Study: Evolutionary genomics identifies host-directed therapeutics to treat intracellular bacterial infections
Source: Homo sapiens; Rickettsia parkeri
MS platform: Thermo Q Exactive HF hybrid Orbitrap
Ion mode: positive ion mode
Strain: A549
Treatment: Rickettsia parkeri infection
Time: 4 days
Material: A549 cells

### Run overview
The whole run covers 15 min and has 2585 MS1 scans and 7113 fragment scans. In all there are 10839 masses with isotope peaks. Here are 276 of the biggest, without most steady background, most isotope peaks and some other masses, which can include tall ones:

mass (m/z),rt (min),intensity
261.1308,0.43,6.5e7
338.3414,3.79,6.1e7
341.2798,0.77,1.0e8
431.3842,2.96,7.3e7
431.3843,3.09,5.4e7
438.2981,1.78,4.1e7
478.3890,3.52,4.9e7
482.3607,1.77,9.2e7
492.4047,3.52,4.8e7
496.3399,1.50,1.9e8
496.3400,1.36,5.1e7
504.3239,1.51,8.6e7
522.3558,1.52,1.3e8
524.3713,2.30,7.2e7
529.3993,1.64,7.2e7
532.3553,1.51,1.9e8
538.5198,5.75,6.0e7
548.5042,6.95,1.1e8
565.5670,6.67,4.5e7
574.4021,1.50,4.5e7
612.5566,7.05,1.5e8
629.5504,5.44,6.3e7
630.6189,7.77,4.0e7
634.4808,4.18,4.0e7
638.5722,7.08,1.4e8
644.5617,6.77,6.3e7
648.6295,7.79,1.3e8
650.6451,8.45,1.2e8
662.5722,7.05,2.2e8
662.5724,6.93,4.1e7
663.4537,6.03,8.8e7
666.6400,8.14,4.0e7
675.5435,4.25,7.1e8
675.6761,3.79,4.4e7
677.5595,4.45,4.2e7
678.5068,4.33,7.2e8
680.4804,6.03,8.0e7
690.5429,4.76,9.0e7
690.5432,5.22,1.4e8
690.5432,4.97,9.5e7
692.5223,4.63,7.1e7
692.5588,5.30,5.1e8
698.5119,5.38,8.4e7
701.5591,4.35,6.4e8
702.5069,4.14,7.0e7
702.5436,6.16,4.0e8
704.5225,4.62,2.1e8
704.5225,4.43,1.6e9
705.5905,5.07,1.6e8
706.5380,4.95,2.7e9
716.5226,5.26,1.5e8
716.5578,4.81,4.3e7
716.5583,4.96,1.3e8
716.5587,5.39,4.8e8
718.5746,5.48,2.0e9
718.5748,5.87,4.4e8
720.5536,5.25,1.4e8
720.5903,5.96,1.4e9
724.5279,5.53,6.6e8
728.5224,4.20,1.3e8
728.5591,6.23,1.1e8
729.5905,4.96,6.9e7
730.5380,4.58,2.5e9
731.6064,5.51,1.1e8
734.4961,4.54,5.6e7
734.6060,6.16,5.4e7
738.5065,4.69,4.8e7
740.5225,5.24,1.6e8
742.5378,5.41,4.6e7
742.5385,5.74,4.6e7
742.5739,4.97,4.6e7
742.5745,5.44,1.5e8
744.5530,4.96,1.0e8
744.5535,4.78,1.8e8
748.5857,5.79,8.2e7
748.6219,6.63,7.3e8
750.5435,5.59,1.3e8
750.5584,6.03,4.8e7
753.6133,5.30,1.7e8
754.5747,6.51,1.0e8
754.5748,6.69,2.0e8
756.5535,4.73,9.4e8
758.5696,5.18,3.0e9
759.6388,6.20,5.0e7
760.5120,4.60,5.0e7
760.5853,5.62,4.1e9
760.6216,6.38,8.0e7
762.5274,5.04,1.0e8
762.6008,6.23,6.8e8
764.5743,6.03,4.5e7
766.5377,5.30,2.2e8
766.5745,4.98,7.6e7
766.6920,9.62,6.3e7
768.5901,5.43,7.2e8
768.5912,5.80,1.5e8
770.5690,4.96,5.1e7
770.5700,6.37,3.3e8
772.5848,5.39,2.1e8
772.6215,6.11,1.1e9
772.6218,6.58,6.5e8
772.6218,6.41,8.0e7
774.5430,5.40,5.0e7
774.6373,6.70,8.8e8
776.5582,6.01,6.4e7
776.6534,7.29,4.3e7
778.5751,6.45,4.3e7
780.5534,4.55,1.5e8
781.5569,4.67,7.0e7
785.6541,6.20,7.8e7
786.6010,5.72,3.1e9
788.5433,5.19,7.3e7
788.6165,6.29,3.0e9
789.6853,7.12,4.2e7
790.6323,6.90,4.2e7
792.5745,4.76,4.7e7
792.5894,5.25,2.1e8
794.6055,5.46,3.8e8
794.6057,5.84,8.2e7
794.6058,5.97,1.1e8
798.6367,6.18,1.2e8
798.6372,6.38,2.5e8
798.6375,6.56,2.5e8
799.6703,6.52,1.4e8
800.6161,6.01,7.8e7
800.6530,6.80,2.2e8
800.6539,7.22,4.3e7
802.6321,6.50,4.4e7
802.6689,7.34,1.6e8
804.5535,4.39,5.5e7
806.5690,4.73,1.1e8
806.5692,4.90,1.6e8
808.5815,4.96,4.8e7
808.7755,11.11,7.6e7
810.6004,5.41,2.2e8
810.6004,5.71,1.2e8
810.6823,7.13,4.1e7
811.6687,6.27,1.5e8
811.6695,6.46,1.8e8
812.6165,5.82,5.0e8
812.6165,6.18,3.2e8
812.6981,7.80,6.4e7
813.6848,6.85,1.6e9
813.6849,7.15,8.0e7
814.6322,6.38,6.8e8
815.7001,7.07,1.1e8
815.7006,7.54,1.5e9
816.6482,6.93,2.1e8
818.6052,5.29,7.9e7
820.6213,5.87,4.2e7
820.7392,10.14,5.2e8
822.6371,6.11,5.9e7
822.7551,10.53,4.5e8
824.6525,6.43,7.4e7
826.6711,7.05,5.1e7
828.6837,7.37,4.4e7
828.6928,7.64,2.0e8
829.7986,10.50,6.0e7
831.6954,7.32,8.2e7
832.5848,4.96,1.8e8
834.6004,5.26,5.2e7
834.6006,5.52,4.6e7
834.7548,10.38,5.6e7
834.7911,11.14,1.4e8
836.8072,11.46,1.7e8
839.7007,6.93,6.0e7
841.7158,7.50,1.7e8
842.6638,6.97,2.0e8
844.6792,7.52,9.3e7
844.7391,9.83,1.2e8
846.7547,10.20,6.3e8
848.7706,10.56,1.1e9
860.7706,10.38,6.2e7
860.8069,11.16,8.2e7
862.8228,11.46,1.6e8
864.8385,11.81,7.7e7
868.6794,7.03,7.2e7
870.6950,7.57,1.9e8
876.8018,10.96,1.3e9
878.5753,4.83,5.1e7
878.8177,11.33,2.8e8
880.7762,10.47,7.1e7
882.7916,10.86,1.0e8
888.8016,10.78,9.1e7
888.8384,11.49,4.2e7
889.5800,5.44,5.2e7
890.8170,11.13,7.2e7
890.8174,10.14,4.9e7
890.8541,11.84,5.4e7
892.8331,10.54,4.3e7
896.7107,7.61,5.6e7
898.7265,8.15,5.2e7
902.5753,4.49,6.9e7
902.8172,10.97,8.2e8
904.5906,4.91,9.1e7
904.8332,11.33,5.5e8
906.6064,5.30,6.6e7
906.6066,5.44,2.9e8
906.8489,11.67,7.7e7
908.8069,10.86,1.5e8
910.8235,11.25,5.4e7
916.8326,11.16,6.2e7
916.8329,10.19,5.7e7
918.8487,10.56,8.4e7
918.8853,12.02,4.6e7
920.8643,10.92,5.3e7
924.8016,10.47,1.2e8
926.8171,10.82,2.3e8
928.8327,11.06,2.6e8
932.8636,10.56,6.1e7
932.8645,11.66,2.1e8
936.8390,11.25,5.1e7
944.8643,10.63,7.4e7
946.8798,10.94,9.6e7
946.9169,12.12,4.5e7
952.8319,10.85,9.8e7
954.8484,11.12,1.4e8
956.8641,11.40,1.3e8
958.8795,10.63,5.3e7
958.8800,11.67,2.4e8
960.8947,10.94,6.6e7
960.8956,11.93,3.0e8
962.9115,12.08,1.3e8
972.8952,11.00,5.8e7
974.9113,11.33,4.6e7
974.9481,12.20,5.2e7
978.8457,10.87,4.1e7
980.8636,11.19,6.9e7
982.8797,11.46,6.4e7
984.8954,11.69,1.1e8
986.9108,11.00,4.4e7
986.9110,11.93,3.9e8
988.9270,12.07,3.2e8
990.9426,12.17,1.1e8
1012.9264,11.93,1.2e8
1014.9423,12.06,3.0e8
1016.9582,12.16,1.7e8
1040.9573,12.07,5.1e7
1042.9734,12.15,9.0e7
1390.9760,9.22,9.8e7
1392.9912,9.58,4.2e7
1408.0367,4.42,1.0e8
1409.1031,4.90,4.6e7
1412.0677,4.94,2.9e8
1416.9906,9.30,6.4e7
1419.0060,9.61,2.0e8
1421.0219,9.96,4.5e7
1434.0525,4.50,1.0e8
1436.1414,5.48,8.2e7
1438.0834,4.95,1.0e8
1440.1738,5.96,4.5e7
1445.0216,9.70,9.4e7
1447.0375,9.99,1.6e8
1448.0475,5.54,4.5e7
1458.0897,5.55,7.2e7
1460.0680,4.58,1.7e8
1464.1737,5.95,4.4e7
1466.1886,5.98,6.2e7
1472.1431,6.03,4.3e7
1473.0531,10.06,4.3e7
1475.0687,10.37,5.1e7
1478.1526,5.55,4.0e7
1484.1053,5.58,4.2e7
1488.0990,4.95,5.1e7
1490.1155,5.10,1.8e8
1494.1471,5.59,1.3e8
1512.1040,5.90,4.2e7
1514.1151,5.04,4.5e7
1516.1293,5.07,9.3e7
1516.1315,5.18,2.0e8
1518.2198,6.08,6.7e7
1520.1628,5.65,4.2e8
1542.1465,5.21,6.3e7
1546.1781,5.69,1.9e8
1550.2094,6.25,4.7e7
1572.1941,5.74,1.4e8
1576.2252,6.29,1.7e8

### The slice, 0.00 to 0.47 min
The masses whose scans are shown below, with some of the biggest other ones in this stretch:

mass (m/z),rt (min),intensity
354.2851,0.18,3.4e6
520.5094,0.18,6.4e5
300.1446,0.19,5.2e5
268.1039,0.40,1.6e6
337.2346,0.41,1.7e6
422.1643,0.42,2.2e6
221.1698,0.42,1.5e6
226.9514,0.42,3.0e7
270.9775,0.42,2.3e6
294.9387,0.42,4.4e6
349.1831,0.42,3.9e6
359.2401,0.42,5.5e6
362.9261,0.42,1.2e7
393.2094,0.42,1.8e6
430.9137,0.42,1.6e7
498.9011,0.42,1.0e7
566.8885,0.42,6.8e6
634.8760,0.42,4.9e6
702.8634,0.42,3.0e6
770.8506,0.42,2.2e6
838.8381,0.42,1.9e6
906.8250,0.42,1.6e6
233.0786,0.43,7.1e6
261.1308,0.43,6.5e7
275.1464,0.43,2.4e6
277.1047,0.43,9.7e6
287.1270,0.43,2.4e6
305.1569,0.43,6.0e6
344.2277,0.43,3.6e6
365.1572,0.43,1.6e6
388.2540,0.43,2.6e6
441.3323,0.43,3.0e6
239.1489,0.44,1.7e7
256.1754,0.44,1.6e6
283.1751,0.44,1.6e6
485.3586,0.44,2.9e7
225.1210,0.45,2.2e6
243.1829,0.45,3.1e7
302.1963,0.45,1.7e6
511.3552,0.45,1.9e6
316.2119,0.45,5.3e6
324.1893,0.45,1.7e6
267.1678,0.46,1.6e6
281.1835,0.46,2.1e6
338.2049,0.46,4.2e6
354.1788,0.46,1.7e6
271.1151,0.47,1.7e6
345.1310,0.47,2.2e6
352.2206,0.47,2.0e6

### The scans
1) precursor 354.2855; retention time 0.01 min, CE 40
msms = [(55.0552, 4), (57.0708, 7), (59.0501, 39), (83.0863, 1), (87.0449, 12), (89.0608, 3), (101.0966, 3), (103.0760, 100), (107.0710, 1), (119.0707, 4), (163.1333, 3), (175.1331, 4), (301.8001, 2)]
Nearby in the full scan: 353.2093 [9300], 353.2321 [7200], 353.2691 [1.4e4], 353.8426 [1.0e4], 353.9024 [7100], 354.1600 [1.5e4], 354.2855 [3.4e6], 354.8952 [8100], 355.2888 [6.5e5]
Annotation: Likely formula C17H36O6 ([M+NH4]+, ion C17H40NO6+). (p = 0.95). Likely class: Organooxygen compounds.
Chance of each structure for C17H36O6 [M+NH4]+:
38% CCCCOCCOCCOCOCCOCCOCCCC
62% something else
Annotated peaks:
m/z 57.0708 C4H9+
m/z 59.0501 C3H7O+
m/z 87.0449 C4H7O2+
m/z 103.0760 C5H11O2+

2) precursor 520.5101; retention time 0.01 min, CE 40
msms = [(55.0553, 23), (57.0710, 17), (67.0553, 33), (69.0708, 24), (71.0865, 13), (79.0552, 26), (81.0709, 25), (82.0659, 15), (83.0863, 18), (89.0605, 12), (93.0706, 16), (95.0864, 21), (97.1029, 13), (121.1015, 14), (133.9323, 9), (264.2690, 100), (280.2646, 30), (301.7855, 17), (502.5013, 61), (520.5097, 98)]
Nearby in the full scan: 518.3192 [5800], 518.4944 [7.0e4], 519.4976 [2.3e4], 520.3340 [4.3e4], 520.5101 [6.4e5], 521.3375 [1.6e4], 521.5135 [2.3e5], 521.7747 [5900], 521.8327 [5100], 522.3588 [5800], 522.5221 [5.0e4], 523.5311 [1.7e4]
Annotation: Level 3: Cer 18:1;O2/16:0 | C34H67NO3 | [M+H-H2O]+.
Annotated peaks:
m/z 55.0553 C4H7+
m/z 57.0710 C4H9+
m/z 67.0553 C5H7+
m/z 69.0708 C5H9+
m/z 71.0865 C5H11+
m/z 79.0552 C6H7+
m/z 81.0709 C6H9+
m/z 82.0659 C5H8N+
m/z 83.0863 C6H11+
m/z 93.0706 C7H9+
m/z 95.0864 C7H11+
m/z 121.1015 C9H13+
m/z 280.2646 C18H34NO+
m/z 502.5013 C34H64NO+
m/z 520.5097 precursor

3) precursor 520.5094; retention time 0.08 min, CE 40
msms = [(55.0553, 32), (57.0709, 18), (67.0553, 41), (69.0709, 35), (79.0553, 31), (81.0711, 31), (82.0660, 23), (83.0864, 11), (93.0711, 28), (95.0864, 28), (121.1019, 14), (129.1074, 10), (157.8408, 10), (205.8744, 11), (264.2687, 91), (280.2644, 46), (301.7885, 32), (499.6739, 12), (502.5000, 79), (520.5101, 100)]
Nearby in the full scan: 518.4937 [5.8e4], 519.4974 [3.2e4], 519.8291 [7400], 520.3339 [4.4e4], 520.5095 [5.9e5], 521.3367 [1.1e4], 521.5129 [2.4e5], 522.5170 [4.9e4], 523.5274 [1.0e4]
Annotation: ceramide; Cer 18:1;O2/16:0; C34H67NO3; [M+H-H2O]+.
Annotated peaks:
m/z 55.0553 C4H7+
m/z 57.0709 C4H9+
m/z 67.0553 C5H7+
m/z 69.0709 C5H9+
m/z 79.0553 C6H7+
m/z 81.0711 C6H9+
m/z 82.0660 C5H8N+
m/z 83.0864 C6H11+
m/z 93.0711 C7H9+
m/z 95.0864 C7H11+
m/z 121.1019 C9H13+
m/z 280.2644 C18H34NO+
m/z 502.5000 C34H64NO+
m/z 520.5101 precursor

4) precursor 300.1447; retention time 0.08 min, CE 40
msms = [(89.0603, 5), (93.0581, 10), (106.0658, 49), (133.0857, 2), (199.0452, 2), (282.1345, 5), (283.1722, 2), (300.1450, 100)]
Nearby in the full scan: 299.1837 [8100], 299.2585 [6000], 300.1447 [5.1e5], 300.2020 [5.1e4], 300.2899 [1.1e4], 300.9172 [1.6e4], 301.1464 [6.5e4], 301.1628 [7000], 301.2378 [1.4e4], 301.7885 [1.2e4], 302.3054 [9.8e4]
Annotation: Ion C14H22NO6+; neutral C14H21NO6, RDBE 5; structure open.
Annotated peaks:
m/z 89.0603 C4H9O2+
m/z 93.0581 C6H7N+•
m/z 106.0658 C7H8N+
m/z 282.1345 C14H20NO5+
m/z 300.1450 precursor

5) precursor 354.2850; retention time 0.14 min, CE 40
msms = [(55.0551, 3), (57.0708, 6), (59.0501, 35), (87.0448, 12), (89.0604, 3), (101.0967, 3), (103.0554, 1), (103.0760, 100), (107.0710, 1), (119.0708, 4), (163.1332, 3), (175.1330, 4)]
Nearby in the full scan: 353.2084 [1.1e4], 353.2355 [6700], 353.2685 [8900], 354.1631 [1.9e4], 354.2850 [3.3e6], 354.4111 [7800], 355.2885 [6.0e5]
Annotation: Likely formula C17H36O6 ([M+NH4]+, ion C17H40NO6+). (p = 0.95). Likely class: Organooxygen compounds.
Chance of each structure for C17H36O6 [M+NH4]+:
38% CCCCOCCOCCOCOCCOCCOCCCC
62% something else
Annotated peaks:
m/z 57.0708 C4H9+
m/z 59.0501 C3H7O+
m/z 87.0448 C4H7O2+
m/z 103.0760 C5H11O2+
m/z 175.1330 C9H19O3+

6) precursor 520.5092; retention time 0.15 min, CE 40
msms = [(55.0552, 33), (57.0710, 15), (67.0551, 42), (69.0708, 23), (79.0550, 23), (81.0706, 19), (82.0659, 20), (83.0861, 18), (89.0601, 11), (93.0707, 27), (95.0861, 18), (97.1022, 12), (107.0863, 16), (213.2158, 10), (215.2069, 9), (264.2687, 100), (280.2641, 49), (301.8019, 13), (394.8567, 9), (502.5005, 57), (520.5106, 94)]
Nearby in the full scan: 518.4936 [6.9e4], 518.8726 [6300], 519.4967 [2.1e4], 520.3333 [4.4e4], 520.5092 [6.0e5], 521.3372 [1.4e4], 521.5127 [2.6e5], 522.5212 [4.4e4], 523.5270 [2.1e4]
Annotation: Lipid: Cer 18:1;O2/16:0 (C34H67NO3, [M+H-H2O]+).
Annotated peaks:
m/z 55.0552 C4H7+
m/z 57.0710 C4H9+
m/z 67.0551 C5H7+
m/z 69.0708 C5H9+
m/z 79.0550 C6H7+
m/z 81.0706 C6H9+
m/z 82.0659 C5H8N+
m/z 83.0861 C6H11+
m/z 93.0707 C7H9+
m/z 95.0861 C7H11+
m/z 97.1022 C7H13+
m/z 107.0863 C8H11+
m/z 502.5005 C34H64NO+
m/z 520.5106 precursor

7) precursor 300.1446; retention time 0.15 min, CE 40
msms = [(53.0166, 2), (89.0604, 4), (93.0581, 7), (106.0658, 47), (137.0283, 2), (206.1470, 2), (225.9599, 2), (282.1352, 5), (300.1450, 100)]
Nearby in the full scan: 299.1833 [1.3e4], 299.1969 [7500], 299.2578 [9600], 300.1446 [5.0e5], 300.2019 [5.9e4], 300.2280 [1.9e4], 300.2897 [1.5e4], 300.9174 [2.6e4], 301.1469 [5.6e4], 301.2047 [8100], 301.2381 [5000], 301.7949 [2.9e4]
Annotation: Best formula C14H21NO6 as [M+H]+; not identified further.
Annotated peaks:
m/z 89.0604 C4H9O2+
m/z 93.0581 C6H7N+•
m/z 106.0658 C7H8N+
m/z 282.1352 C14H20NO5+
m/z 300.1450 precursor

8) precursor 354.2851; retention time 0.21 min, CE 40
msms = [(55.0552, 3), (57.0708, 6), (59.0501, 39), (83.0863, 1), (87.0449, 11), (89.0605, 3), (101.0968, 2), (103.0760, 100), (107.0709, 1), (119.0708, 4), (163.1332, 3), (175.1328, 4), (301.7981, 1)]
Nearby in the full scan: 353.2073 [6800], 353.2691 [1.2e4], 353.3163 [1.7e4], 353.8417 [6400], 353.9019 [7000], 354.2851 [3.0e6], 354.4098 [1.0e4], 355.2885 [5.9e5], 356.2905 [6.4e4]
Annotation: Likely formula C17H36O6 ([M+NH4]+, ion C17H40NO6+). (p = 0.95). Likely class: Organooxygen compounds.
Chance of each structure for C17H36O6 [M+NH4]+:
38% CCCCOCCOCCOCOCCOCCOCCCC
62% something else
Annotated peaks:
m/z 57.0708 C4H9+
m/z 59.0501 C3H7O+
m/z 87.0449 C4H7O2+
m/z 103.0760 C5H11O2+
m/z 119.0708 C5H11O3+

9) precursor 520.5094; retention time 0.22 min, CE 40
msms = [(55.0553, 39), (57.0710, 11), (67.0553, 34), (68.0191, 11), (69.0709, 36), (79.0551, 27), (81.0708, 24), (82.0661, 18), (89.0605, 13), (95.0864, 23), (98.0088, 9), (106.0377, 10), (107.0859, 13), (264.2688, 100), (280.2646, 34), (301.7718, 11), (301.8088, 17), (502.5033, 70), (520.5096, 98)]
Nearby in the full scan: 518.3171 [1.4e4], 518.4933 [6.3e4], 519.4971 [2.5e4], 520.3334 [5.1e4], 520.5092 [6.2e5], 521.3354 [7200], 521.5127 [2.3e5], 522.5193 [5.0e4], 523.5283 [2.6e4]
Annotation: Lipid: Cer 18:1;O2/16:0 (C34H67NO3, [M+H-H2O]+).
Annotated peaks:
m/z 55.0553 C4H7+
m/z 57.0710 C4H9+
m/z 67.0553 C5H7+
m/z 69.0709 C5H9+
m/z 79.0551 C6H7+
m/z 81.0708 C6H9+
m/z 82.0661 C5H8N+
m/z 95.0864 C7H11+
m/z 107.0859 C8H11+
m/z 280.2646 C18H34NO+
m/z 520.5096 precursor

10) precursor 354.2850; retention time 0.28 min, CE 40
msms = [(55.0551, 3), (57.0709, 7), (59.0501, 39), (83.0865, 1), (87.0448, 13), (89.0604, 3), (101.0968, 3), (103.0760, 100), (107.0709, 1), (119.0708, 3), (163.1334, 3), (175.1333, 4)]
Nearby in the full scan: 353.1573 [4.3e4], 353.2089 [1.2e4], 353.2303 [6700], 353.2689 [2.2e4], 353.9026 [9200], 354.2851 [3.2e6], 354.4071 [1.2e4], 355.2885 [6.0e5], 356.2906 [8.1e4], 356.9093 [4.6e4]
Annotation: Likely formula C17H36O6 ([M+NH4]+, ion C17H40NO6+). (p = 0.95). Likely class: Organooxygen compounds.
Chance of each structure for C17H36O6 [M+NH4]+:
38% CCCCOCCOCCOCOCCOCCOCCCC
62% something else
Annotated peaks:
m/z 57.0709 C4H9+
m/z 59.0501 C3H7O+
m/z 87.0448 C4H7O2+
m/z 103.0760 C5H11O2+

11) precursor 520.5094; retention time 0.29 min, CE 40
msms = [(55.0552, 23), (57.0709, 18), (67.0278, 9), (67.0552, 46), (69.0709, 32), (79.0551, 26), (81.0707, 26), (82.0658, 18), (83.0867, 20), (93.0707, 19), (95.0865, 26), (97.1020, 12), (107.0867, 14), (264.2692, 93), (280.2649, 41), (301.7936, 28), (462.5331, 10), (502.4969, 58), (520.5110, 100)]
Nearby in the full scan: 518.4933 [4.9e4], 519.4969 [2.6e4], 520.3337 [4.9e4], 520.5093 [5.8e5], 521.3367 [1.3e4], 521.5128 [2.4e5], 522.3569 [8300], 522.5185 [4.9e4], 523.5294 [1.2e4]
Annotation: Level 3: Cer 18:1;O2/16:0 | C34H67NO3 | [M+H-H2O]+. Double-bond positions are not determined.
Annotated peaks:
m/z 55.0552 C4H7+
m/z 57.0709 C4H9+
m/z 67.0552 C5H7+
m/z 69.0709 C5H9+
m/z 79.0551 C6H7+
m/z 81.0707 C6H9+
m/z 82.0658 C5H8N+
m/z 83.0867 C6H11+
m/z 93.0707 C7H9+
m/z 95.0865 C7H11+
m/z 97.1020 C7H13+
m/z 107.0867 C8H11+
m/z 280.2649 C18H34NO+
m/z 520.5110 precursor

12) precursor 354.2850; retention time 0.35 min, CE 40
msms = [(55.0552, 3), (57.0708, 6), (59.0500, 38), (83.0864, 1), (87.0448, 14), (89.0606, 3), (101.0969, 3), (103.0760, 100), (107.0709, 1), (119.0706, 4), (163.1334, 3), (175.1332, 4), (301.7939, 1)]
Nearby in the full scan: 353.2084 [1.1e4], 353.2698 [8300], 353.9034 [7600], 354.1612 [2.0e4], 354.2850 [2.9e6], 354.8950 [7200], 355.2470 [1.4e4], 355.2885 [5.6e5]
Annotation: Likely formula C17H36O6 ([M+NH4]+, ion C17H40NO6+). (p = 0.95). Likely class: Organooxygen compounds.
Chance of each structure for C17H36O6 [M+NH4]+:
38% CCCCOCCOCCOCOCCOCCOCCCC
62% something else
Annotated peaks:
m/z 57.0708 C4H9+
m/z 59.0500 C3H7O+
m/z 87.0448 C4H7O2+
m/z 103.0760 C5H11O2+

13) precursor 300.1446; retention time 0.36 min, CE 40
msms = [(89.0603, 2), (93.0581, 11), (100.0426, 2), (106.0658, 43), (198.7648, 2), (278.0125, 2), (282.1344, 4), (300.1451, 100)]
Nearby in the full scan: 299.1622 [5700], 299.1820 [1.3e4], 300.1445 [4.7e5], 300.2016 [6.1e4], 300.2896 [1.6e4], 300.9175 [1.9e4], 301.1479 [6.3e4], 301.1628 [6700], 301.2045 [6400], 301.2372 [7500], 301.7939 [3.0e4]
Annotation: Formula only (level 4): C14H21NO6, [M+H]+.
Annotated peaks:
m/z 89.0603 C4H9O2+
m/z 93.0581 C6H7N+•
m/z 106.0658 C7H8N+
m/z 282.1344 C14H20NO5+
m/z 300.1451 precursor

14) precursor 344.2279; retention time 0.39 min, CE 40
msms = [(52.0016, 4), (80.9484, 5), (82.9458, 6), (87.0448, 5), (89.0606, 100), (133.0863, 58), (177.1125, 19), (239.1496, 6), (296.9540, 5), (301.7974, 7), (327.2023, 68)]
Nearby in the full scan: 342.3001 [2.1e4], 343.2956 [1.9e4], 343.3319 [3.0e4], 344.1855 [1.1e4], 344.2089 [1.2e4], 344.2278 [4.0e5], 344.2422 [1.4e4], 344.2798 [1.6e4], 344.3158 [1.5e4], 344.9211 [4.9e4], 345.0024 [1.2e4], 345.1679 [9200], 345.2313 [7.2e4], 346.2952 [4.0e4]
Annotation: Best structure, with high confidence: heptaethylene glycol, OCCOCCOCCOCCOCCOCCOCCO (C14H30O8, [M+NH4]+). (p = 0.95). Likely class: Organooxygen compounds.
Chance of each structure for C14H30O8 [M+NH4]+:
95% heptaethylene glycol, OCCOCCOCCOCCOCCOCCOCCO
5% something else
Annotated peaks:
m/z 87.0448 C4H7O2+
m/z 89.0606 C4H9O2+ from *CCOCCO
m/z 133.0863 C6H13O3+ from *CCOCCOCCO
m/z 177.1125 C8H17O4+ from *CCOCCOCCOCCO
m/z 239.1496 C10H23O6+ from *OCCOCCOCCOCCOCCO
m/z 327.2023 C14H31O8+

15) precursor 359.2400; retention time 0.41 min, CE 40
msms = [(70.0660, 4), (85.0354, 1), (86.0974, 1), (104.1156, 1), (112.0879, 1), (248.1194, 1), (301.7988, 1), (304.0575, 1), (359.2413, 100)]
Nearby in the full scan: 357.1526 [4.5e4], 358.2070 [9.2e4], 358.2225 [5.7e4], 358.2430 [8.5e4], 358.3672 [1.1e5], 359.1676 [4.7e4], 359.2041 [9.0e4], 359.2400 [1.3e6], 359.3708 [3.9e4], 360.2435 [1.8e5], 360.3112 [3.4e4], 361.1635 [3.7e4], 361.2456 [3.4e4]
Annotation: Likely formula C15H30N6O4 ([M+H]+, ion C15H31N6O4+). A better scan would help confirm this. (p = 0.92).
Annotated peaks:
m/z 70.0660 C4H8N+
m/z 86.0974 C5H12N+
m/z 112.0879 C5H10N3+
m/z 359.2413 precursor

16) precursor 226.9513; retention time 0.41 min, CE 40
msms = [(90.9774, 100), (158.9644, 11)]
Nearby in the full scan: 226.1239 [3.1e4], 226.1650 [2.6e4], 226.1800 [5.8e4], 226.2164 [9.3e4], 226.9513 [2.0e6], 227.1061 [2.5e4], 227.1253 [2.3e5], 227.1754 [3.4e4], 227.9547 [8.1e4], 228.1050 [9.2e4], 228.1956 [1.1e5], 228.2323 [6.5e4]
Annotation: Likely salt cluster ion. (p = 0.97)

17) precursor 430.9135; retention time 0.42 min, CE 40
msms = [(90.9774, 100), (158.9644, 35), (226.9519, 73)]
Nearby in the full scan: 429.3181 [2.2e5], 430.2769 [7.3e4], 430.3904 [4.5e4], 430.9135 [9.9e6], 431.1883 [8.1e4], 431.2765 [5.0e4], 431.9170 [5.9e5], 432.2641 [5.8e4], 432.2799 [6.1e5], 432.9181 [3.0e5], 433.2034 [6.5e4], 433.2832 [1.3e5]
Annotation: Likely salt cluster ion. (p = 0.80)

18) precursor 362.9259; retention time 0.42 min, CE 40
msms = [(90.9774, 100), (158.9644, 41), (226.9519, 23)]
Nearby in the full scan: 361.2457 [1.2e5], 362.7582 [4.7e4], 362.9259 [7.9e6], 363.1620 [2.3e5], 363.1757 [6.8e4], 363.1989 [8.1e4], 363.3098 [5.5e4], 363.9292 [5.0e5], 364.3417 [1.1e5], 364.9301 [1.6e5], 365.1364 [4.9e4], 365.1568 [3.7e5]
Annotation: Likely salt cluster ion. (p = 0.80)

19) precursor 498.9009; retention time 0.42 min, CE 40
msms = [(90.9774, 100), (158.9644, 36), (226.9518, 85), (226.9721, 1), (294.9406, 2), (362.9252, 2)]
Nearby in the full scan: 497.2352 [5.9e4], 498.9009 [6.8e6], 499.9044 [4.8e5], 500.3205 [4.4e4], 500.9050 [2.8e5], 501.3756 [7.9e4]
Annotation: Likely salt cluster ion. (p = 0.96)

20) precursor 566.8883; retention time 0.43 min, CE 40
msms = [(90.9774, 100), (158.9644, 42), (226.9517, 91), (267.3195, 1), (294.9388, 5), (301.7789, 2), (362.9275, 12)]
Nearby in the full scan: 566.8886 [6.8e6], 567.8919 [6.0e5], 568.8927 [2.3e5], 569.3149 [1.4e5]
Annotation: Likely salt cluster ion. (p = 0.80)

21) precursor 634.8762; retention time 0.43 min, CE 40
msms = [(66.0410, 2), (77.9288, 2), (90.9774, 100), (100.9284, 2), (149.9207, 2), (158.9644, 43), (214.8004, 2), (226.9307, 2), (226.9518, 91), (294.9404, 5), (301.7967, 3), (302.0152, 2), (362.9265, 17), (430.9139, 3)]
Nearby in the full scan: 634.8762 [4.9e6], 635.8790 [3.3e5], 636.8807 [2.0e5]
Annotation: Likely salt cluster ion. (p = 0.80)

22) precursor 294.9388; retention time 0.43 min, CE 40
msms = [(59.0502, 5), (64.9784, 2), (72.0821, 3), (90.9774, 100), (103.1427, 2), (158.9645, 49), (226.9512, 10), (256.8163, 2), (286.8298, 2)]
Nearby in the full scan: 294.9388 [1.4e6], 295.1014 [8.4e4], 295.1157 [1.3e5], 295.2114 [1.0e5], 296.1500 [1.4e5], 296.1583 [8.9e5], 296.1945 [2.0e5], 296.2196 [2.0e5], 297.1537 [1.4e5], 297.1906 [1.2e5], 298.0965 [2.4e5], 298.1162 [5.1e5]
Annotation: Likely salt cluster ion. (p = 0.80)

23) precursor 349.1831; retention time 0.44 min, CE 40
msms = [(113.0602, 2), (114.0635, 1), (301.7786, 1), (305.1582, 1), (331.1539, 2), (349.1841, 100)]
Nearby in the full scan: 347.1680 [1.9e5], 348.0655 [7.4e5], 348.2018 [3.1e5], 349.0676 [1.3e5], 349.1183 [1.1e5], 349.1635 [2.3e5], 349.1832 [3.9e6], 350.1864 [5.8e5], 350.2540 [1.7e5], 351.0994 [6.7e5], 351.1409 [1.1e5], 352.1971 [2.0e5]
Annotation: Elutes with scan 14, and the two masses fit one molecule, C14H30O8, as [M+NH4]+ there and [M+Na]+ here. [M+Na]+ of C14H30O8, probably heptaethylene glycol, OCCOCCOCCOCCOCCOCCOCCO.

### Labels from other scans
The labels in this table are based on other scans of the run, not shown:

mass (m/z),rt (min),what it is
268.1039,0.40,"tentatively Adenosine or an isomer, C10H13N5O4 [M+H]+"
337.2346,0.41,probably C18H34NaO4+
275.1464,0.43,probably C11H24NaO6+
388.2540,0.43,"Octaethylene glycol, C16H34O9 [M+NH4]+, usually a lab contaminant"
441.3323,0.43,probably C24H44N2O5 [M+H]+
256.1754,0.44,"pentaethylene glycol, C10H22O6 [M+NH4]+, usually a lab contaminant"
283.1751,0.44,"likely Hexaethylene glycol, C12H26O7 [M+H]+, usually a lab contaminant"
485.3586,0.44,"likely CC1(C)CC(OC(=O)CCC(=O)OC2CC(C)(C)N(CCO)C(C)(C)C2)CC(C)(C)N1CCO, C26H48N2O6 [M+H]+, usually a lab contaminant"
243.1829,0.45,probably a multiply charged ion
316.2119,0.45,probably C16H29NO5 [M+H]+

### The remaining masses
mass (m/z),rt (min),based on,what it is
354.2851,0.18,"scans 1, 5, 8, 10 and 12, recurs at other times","probably C17H36O6 [M+NH4]+ (perhaps background, or a peak's tail)"
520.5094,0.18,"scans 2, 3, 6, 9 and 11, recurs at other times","Cer 18:1;O2/16:0, C34H67NO3 [M+H-H2O]+ (perhaps background, or a peak's tail)"
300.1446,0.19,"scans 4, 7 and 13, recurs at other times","probably C14H21NO6 [M+H]+ (perhaps background, or a peak's tail)"
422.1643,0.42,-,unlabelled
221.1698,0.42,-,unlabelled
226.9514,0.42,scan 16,probably a salt cluster ion
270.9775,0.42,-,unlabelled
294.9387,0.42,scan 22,probably a salt cluster ion
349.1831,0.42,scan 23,"likely heptaethylene glycol, C14H30O8 [M+Na]+, usually a lab contaminant"
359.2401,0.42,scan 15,probably C15H30N6O4 [M+H]+
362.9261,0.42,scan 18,probably a salt cluster ion
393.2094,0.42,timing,"probably [M+Na]+ of the molecule that gives 388.2540 (Octaethylene glycol), usually a lab contaminant"
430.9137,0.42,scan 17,probably a salt cluster ion
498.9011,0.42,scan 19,probably a salt cluster ion
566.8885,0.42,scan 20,probably a salt cluster ion
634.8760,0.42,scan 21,probably a salt cluster ion
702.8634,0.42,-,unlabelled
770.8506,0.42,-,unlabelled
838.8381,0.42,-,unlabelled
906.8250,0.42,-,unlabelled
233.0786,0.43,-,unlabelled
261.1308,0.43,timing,"probably [M+Na]+ of the molecule that gives 256.1754 (pentaethylene glycol), usually a lab contaminant"
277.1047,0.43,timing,"probably [M+K]+ of the molecule that gives 256.1754 (pentaethylene glycol), usually a lab contaminant"
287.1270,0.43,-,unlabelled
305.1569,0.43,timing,"probably [M+Na]+ of the molecule that gives 283.1751 (likely Hexaethylene glycol), usually a lab contaminant"
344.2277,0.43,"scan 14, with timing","probably [M+NH4]+ of the molecule that gives 349.1831 (likely heptaethylene glycol), usually a lab contaminant"
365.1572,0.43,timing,"probably [M+K]+ of the molecule that gives 349.1831 (likely heptaethylene glycol), usually a lab contaminant"
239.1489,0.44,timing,"probably [M+H]+ of the molecule that gives 256.1754 (pentaethylene glycol), usually a lab contaminant"
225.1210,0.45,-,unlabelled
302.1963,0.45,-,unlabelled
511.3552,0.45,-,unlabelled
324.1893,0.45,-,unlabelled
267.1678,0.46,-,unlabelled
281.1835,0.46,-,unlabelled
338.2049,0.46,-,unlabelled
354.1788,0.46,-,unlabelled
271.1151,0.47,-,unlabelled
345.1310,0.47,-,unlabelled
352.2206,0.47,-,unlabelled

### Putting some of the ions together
- At 0.42 min, 3 masses probably come from one molecule, likely heptaethylene glycol (C14H30O8), usually a lab contaminant: 349.1831 [M+Na]+, 344.2277 [M+NH4]+ and 365.1572 [M+K]+.
- At 0.43 min, 2 masses probably come from one molecule, Octaethylene glycol (C16H34O9), usually a lab contaminant: 388.2540 [M+NH4]+ and 393.2094 [M+Na]+.
- At 0.44 min, 2 masses probably come from one molecule, likely Hexaethylene glycol (C12H26O7), usually a lab contaminant: 283.1751 [M+H]+ and 305.1569 [M+Na]+.
- At 0.44 min, 4 masses probably come from one molecule, pentaethylene glycol (C10H22O6), usually a lab contaminant: 256.1754 [M+NH4]+, 239.1489 [M+H]+, 261.1308 [M+Na]+ and 277.1047 [M+K]+.